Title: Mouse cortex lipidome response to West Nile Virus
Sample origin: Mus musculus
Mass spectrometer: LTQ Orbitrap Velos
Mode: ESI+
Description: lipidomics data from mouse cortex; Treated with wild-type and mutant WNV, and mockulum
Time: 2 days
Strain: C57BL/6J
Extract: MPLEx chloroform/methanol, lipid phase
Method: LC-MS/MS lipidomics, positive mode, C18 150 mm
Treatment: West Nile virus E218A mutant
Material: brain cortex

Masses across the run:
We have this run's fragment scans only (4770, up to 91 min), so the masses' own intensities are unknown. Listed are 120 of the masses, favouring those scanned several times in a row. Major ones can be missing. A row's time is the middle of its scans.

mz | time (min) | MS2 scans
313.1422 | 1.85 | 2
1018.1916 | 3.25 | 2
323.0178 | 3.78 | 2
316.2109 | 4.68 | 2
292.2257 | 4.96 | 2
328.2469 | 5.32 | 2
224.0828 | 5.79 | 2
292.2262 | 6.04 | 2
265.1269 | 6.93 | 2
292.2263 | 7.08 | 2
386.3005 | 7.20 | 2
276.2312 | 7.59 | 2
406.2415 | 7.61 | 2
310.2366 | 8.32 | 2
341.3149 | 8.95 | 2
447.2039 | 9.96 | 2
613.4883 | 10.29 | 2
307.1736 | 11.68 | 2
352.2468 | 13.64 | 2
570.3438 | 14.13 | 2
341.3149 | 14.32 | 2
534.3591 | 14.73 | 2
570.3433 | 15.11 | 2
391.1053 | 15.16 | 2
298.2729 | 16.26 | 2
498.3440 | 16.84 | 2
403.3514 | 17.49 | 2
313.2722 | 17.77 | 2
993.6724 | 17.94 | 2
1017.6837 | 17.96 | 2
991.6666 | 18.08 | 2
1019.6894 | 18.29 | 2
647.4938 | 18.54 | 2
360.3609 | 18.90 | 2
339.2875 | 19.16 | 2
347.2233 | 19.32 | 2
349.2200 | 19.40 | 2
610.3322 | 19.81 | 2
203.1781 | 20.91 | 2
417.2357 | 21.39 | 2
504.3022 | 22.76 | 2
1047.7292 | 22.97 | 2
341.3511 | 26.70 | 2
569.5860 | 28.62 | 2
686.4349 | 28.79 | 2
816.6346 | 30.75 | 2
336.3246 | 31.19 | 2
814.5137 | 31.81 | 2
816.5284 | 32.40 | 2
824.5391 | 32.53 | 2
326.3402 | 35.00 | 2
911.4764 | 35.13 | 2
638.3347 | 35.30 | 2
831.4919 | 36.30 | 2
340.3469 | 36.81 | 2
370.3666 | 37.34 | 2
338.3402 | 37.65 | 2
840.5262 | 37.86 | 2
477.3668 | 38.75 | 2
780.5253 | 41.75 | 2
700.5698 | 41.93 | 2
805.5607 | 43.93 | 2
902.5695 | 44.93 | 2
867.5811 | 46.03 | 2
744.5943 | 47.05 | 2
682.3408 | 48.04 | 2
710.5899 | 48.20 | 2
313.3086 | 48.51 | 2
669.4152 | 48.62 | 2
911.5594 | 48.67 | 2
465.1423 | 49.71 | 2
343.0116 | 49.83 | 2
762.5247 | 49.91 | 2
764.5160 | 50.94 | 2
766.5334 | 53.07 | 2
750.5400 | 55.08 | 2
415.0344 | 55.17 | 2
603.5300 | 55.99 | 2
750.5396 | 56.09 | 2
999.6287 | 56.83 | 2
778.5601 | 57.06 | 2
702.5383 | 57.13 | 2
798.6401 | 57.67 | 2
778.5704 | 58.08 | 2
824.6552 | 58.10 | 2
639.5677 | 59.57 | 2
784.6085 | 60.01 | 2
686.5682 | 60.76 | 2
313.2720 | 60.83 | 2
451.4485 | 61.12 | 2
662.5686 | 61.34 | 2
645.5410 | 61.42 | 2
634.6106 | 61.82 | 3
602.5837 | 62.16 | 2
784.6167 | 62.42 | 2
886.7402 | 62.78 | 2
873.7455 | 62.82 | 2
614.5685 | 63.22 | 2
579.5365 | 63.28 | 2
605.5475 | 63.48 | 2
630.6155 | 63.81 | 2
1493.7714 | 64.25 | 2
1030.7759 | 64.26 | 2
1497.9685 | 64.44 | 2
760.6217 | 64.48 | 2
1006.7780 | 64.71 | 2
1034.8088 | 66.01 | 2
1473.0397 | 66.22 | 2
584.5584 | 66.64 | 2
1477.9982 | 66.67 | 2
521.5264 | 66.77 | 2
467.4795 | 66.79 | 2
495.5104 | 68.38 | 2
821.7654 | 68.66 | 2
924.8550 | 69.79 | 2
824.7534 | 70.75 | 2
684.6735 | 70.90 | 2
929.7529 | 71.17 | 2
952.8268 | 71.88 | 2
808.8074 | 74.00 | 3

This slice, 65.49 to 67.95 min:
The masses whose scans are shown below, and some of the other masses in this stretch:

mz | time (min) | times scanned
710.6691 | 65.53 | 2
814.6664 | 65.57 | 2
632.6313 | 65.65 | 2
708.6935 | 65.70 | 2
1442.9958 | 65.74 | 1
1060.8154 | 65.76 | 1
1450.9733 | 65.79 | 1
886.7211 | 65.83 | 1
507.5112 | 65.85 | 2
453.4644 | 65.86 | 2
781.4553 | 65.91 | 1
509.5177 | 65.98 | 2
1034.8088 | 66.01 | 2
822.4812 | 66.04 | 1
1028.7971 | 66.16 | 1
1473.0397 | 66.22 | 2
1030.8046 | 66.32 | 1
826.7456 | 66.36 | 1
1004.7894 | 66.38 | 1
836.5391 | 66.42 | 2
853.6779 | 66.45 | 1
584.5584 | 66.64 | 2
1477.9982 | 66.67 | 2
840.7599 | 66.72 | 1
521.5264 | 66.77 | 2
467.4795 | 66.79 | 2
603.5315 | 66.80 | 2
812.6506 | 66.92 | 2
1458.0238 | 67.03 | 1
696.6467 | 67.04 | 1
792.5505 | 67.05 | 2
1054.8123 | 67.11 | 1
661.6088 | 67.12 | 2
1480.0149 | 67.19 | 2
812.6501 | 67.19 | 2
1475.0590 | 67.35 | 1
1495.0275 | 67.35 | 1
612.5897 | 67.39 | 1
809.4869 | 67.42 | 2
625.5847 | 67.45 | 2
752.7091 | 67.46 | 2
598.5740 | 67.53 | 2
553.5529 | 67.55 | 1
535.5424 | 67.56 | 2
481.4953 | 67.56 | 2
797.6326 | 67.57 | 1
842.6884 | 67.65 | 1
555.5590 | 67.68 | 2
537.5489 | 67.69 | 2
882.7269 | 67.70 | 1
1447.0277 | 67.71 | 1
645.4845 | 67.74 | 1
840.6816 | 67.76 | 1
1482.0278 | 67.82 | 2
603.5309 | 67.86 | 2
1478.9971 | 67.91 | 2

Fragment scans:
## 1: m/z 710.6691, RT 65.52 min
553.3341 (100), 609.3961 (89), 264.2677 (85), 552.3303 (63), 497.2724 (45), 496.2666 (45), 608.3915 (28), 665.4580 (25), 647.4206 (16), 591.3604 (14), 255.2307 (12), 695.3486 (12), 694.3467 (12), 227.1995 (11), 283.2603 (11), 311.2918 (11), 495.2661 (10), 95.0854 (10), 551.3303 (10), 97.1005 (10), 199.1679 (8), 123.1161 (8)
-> Small ions: 123.1161 C9H15+, 97.1005 C7H13+, 95.0854 C7H11+.

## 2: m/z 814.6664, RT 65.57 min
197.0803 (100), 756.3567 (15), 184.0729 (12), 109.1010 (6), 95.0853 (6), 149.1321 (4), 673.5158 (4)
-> Likely ubiquinol-9, COc1c(O)c(C)c(CC=C(C)CCC=C(C)CCC=C(C)CCC=C(C)CCC=C(C)CCC=C(C)CCC=C(C)CCC=C(C)CCC=C(C)C)c(O)c1OC (C54H84O4, [M+NH4]+). (p = 0.72).
Possible structures for C54H84O4 [M+NH4]+ (probability):
- ubiquinol-9, COc1c(O)c(C)c(CC=C(C)CCC=C(C)CCC=C(C)CCC=C(C)CCC=C(C)CCC=C(C)CCC=C(C)CCC=C(C)CCC=C(C)C)c(O)c1OC: 72%
- none of these: 28%
Annotated peaks:
- 95.0853 C7H11+
- 109.1010 C8H13+
- 149.1321 C11H17+
- 197.0803 C10H13O4+
- 673.5158 C45H69O4+

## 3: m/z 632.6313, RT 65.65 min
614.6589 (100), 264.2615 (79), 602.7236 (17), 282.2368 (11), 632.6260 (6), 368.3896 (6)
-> Best ion formula, uncertain: C42H82NO2+. This scan alone may not settle the call. Much of the strong signal is not assigned to this ion.

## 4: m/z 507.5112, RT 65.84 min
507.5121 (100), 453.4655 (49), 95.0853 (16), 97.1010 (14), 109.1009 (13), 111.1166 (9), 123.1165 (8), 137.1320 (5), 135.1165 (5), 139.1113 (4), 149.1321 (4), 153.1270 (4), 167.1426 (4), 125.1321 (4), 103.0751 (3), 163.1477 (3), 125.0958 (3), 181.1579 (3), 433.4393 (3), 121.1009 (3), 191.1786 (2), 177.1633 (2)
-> Best ion formula, uncertain: C34H67O2+. (p = 0.52).
Annotated peaks:
- 95.0853 C7H11+
- 97.1010 C7H13+
- 103.0751 C5H11O2+
- 109.1009 C8H13+
- 111.1166 C8H15+
- 121.1009 C9H13+
- 123.1165 C9H15+
- 125.0958 C8H13O+
- 125.1321 C9H17+
- 135.1165 C10H15+
- 137.1320 C10H17+
- 139.1113 C9H15O+
- 149.1321 C11H17+
- 153.1270 C10H17O+
- 163.1477 C12H19+
- 167.1426 C11H19O+
- 177.1633 C13H21+
- 181.1579 C12H21O+
- 191.1786 C14H23+
- 433.4393 C30H57O+ loss of C4H10O
- 453.4655 C30H61O2+ loss of C4H6
- 507.5121 C34H67O2+ (precursor)

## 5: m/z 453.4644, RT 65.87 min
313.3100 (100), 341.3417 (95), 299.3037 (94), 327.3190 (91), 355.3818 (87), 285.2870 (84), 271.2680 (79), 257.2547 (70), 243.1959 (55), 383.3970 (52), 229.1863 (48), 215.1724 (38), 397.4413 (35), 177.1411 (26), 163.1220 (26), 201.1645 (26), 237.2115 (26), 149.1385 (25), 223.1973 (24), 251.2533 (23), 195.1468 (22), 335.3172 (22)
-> Composition C30H61O2+; not identified further. Much of the strong signal is not assigned to this ion.

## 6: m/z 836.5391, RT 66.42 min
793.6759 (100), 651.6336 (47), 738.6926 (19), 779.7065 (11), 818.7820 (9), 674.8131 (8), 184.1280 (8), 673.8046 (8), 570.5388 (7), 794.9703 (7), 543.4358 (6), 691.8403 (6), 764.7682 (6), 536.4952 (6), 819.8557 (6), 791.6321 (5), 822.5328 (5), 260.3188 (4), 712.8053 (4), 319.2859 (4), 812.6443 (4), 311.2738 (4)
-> Composition C46H79NO10P+; not identified further. This scan alone may not settle the call.

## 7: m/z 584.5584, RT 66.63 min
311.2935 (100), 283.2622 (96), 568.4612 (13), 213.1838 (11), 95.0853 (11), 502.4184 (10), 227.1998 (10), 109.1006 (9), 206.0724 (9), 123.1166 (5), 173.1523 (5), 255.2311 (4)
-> Likely formula C36H70O4 ([M+NH4]+, ion C36H74NO4+). (p = 0.93).
Annotated peaks:
- 95.0853 C7H11+
- 109.1006 C8H13+
- 123.1166 C9H15+
- 173.1523 C10H21O2+
- 213.1838 C13H25O2+
- 227.1998 C14H27O2+
- 255.2311 C16H31O2+
- 283.2622 C18H35O2+
- 311.2935 C20H39O2+

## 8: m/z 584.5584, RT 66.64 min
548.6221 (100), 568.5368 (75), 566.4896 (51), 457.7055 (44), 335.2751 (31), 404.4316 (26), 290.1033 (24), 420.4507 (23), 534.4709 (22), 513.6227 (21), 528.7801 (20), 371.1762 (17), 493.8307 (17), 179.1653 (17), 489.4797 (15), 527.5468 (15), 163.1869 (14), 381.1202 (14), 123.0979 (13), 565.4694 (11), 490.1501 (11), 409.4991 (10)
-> Best ion formula, uncertain: C36H74NO4+. This scan alone may not settle the call.

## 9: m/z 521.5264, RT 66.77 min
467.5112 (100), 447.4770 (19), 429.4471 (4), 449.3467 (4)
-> Likely inorganic or metal-containing ion. This scan alone may not settle the call. (p = 0.78)

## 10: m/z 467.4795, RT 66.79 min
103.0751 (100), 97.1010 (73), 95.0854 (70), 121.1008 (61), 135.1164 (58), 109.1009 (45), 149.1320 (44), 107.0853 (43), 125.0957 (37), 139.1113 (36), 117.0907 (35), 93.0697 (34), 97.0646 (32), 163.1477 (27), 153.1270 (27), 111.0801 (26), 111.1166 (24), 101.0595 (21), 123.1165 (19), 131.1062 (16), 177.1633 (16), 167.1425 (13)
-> Likely formula C31H62O2 ([M+H]+, ion C31H63O2+). (p = 0.76). Class: Fatty Acyls.
Possible structures for C31H62O2 [M+H]+ (probability):
- Methyl triacontanoate, CCCCCCCCCCCCCCCCCCCCCCCCCCCCCC(=O)OC: 12%
- none of these: 88%
Annotated peaks:
- 93.0697 C7H9+
- 95.0854 C7H11+
- 97.0646 C6H9O+
- 97.1010 C7H13+
- 101.0595 C5H9O2+
- 103.0751 C5H11O2+
- 107.0853 C8H11+
- 109.1009 C8H13+
- 111.0801 C7H11O+
- 111.1166 C8H15+
- 117.0907 C6H13O2+
- 121.1008 C9H13+
- 123.1165 C9H15+
- 125.0957 C8H13O+
- 131.1062 C7H15O2+
- 135.1164 C10H15+
- 139.1113 C9H15O+
- 149.1320 C11H17+
- 153.1270 C10H17O+
- 163.1477 C12H19+
- 167.1425 C11H19O+
- 177.1633 C13H21+

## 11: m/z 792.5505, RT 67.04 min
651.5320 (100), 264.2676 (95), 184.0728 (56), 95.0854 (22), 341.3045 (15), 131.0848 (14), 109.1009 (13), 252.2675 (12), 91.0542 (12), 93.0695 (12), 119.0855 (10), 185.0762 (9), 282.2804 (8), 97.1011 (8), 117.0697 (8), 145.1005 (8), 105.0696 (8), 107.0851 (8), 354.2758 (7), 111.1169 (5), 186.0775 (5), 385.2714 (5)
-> Composition C45H79NO8P+; not identified further. (p = 1.00). Class: Glycerophospholipids.
Annotated peaks:
- 91.0542 C7H7+
- 93.0695 C7H9+
- 95.0854 C7H11+
- 97.1011 C7H13+
- 105.0696 C8H9+
- 107.0851 C8H11+
- 109.1009 C8H13+
- 111.1169 C8H15+
- 117.0697 C9H9+
- 119.0855 C9H11+
- 131.0848 C10H11+
- 145.1005 C11H13+
- 184.0728 C5H15NO4P+
- 252.2675 C17H34N+
- 264.2676 C18H34N+
- 341.3045 C21H41O3+
- 354.2758 C17H41NO4P+

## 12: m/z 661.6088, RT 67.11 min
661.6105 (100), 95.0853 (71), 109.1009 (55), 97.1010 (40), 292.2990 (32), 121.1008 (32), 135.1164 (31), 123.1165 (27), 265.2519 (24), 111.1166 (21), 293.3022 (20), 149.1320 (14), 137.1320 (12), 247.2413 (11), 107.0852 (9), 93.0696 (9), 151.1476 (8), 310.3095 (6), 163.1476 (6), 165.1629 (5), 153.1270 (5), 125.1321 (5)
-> Best ion formula, uncertain: C43H81O4+. (p = 0.56).
Annotated peaks:
- 93.0696 C7H9+
- 95.0853 C7H11+
- 97.1010 C7H13+
- 107.0852 C8H11+
- 109.1009 C8H13+
- 111.1166 C8H15+
- 121.1008 C9H13+
- 123.1165 C9H15+
- 125.1321 C9H17+
- 135.1164 C10H15+
- 137.1320 C10H17+
- 149.1320 C11H17+
- 151.1476 C11H19+
- 153.1270 C10H17O+
- 163.1476 C12H19+
- 165.1629 C12H21+
- 247.2413 C18H31+
- 265.2519 C18H33O+
- 661.6105 C43H81O4+ (precursor)

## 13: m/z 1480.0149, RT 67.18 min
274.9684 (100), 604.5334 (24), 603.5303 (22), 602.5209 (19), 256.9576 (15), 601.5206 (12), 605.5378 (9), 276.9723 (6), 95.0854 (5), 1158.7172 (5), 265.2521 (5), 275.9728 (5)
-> Best ion formula, uncertain: C81H150NaO17P2+. (p = 0.80). Class: Glycerophospholipids. This scan alone may not settle the call.
Annotated peaks:
- 95.0854 C7H11+
- 256.9576 C3H8NaO8P2+
- 265.2521 C18H33O+
- 274.9684 C3H10NaO9P2+

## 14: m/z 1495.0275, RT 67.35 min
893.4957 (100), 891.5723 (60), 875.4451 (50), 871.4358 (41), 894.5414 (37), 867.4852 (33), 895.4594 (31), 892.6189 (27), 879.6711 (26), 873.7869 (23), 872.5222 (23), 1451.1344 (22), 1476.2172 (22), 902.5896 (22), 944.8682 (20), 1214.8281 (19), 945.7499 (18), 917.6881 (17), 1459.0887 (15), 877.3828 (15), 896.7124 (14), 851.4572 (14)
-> Best ion formula, uncertain: C83H150NO17P2+. Much of the strong signal is not assigned to this ion.

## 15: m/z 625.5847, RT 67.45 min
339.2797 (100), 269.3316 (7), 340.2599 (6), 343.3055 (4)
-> Best ion formula, uncertain: C38H77N2O4+. This scan alone may not settle the call.

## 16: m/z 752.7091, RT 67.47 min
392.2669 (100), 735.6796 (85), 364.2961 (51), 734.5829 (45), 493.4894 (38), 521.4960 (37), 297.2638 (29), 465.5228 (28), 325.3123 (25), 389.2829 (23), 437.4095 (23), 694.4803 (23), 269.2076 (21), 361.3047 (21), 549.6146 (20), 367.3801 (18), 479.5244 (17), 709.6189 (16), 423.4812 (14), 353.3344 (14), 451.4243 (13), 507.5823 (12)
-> Best ion formula, uncertain: C47H94NO5+.

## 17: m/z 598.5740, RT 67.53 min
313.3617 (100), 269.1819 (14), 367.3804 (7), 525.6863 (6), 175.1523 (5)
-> Best ion formula, uncertain: C37H76NO4+. Much of the strong signal is not assigned to this ion.

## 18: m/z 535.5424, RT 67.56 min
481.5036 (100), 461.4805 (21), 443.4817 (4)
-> Best ion formula, uncertain: C36H71O2+. Another ion of the same compound would help confirm this.

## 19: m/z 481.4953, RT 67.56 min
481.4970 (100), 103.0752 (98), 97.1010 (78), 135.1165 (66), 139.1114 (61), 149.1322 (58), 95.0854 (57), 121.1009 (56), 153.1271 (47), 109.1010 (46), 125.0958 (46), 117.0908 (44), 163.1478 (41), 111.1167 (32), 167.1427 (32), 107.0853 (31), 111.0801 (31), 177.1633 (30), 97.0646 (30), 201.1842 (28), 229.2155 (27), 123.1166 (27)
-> [M+H]+ of C32H64O2; a weak lead is Methyl hentriacontanoate, CCCCCCCCCCCCCCCCCCCCCCCCCCCCCCC(=O)OC or something close to it. (p = 0.51). Class: Fatty Acyls.
Possible structures for C32H64O2 [M+H]+ (probability):
- Methyl hentriacontanoate, CCCCCCCCCCCCCCCCCCCCCCCCCCCCCCC(=O)OC: 21%
- ethyl triacontanoate, CCCCCCCCCCCCCCCCCCCCCCCCCCCCCC(=O)OCC: 5%
- hexyl hexacosanoate, CCCCCCCCCCCCCCCCCCCCCCCCCC(=O)OCCCCCC: 4%
- none of these: 70%
Annotated peaks:
- 95.0854 C7H11+
- 97.0646 C6H9O+
- 97.1010 C7H13+
- 103.0752 C5H11O2+
- 107.0853 C8H11+
- 109.1010 C8H13+
- 111.0801 C7H11O+
- 111.1167 C8H15+
- 117.0908 C6H13O2+
- 121.1009 C9H13+
- 123.1166 C9H15+
- 125.0958 C8H13O+
- 135.1165 C10H15+
- 139.1114 C9H15O+
- 149.1322 C11H17+
- 153.1271 C10H17O+
- 163.1478 C12H19+
- 167.1427 C11H19O+
- 177.1633 C13H21+
- 201.1842 C12H25O2+
- 229.2155 C14H29O2+
- 481.4970 C32H65O2+ (precursor)

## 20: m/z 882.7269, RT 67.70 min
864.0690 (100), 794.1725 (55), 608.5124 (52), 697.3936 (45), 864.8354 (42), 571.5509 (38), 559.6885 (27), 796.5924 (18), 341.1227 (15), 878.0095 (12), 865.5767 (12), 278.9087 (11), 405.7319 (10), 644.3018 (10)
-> Composition C59H96NO4+; not identified further. This scan alone may not settle the call.

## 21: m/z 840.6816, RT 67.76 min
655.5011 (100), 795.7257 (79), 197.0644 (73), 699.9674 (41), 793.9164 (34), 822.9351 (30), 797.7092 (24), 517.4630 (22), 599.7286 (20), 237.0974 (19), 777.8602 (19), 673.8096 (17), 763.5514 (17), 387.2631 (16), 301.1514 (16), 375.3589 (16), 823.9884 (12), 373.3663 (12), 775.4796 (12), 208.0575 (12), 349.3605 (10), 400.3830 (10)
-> Best ion formula, uncertain: C49H95NO7P+. This scan alone may not settle the call.

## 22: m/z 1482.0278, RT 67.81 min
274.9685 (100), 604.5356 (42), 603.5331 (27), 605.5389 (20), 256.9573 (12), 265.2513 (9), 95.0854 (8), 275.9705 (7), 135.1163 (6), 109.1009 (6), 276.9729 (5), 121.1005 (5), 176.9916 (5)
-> Best ion formula, uncertain: C81H150NaO17P2+. (p = 0.77) Class: Glycerophospholipids. What was isolated is the M+2 isotope of that ion.

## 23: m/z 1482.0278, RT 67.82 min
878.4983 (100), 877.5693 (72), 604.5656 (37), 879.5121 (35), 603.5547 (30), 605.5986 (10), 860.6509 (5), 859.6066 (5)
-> Best ion formula, uncertain: C81H150NaO17P2+. What was isolated is the M+2 isotope of that ion.

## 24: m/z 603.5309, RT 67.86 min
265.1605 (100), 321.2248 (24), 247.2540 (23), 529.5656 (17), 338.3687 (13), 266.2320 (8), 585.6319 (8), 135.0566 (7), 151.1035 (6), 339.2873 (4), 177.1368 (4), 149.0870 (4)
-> Best ion formula, uncertain: C39H71O4+.

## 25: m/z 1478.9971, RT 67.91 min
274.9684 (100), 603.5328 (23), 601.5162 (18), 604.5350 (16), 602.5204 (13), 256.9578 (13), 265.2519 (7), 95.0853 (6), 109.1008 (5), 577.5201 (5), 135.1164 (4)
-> Small ions: 109.1008 C8H13+, 95.0853 C7H11+.

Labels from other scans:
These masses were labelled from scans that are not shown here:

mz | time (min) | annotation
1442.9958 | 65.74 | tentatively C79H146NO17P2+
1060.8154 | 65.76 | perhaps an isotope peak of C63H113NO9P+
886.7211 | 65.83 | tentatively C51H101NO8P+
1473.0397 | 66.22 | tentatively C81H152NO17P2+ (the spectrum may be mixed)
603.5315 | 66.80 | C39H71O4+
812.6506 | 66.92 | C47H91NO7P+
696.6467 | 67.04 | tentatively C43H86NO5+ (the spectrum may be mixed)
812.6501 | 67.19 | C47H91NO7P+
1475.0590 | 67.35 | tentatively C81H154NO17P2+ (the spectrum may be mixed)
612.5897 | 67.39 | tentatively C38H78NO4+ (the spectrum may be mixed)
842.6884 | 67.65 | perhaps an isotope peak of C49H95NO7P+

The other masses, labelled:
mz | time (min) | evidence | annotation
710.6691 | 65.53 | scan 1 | unknown
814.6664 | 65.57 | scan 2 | likely ubiquinol-9, C54H84O4 [M+NH4]+
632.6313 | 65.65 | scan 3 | tentatively C42H82NO2+ (the spectrum may be mixed)
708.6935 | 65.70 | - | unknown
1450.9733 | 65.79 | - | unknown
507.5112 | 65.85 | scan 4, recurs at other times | tentatively C34H67O2+ (perhaps background, or a peak's tail)
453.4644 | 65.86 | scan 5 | probably C30H61O2+ (the spectrum may be mixed)
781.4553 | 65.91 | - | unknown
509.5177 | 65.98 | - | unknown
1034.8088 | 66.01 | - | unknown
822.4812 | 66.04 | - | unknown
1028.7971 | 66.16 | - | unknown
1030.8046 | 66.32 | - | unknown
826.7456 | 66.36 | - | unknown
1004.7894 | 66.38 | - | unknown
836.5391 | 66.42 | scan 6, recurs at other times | probably C46H79NO10P+ (perhaps background, or a peak's tail)
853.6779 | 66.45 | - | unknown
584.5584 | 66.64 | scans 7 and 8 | probably C36H70O4 [M+NH4]+
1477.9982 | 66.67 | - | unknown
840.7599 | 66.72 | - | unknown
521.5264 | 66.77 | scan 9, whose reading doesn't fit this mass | unknown
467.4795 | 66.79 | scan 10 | probably C31H62O2 [M+H]+
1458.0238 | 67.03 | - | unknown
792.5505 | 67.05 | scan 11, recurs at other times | C45H79NO8P+ (perhaps background, or a peak's tail)
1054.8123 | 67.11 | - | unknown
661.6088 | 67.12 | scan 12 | tentatively C43H81O4+
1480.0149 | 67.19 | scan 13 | tentatively C81H150NaO17P2+
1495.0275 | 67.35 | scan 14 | tentatively C83H150NO17P2+ (the spectrum may be mixed)
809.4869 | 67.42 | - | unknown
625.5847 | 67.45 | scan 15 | tentatively C38H77N2O4+
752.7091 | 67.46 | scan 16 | tentatively C47H94NO5+
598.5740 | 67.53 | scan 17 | tentatively C37H76NO4+ (the spectrum may be mixed)
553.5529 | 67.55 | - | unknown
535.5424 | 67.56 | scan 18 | tentatively C36H71O2+
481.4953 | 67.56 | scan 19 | tentatively Methyl hentriacontanoate or an isomer, C32H64O2 [M+H]+
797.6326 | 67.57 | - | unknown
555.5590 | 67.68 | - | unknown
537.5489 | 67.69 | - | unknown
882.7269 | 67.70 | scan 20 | probably C59H96NO4+
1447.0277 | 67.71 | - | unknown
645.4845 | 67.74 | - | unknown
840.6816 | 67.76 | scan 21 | tentatively C49H95NO7P+
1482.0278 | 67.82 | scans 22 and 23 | perhaps an isotope peak of C81H150NaO17P2+
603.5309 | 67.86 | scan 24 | tentatively C39H71O4+
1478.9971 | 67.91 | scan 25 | unknown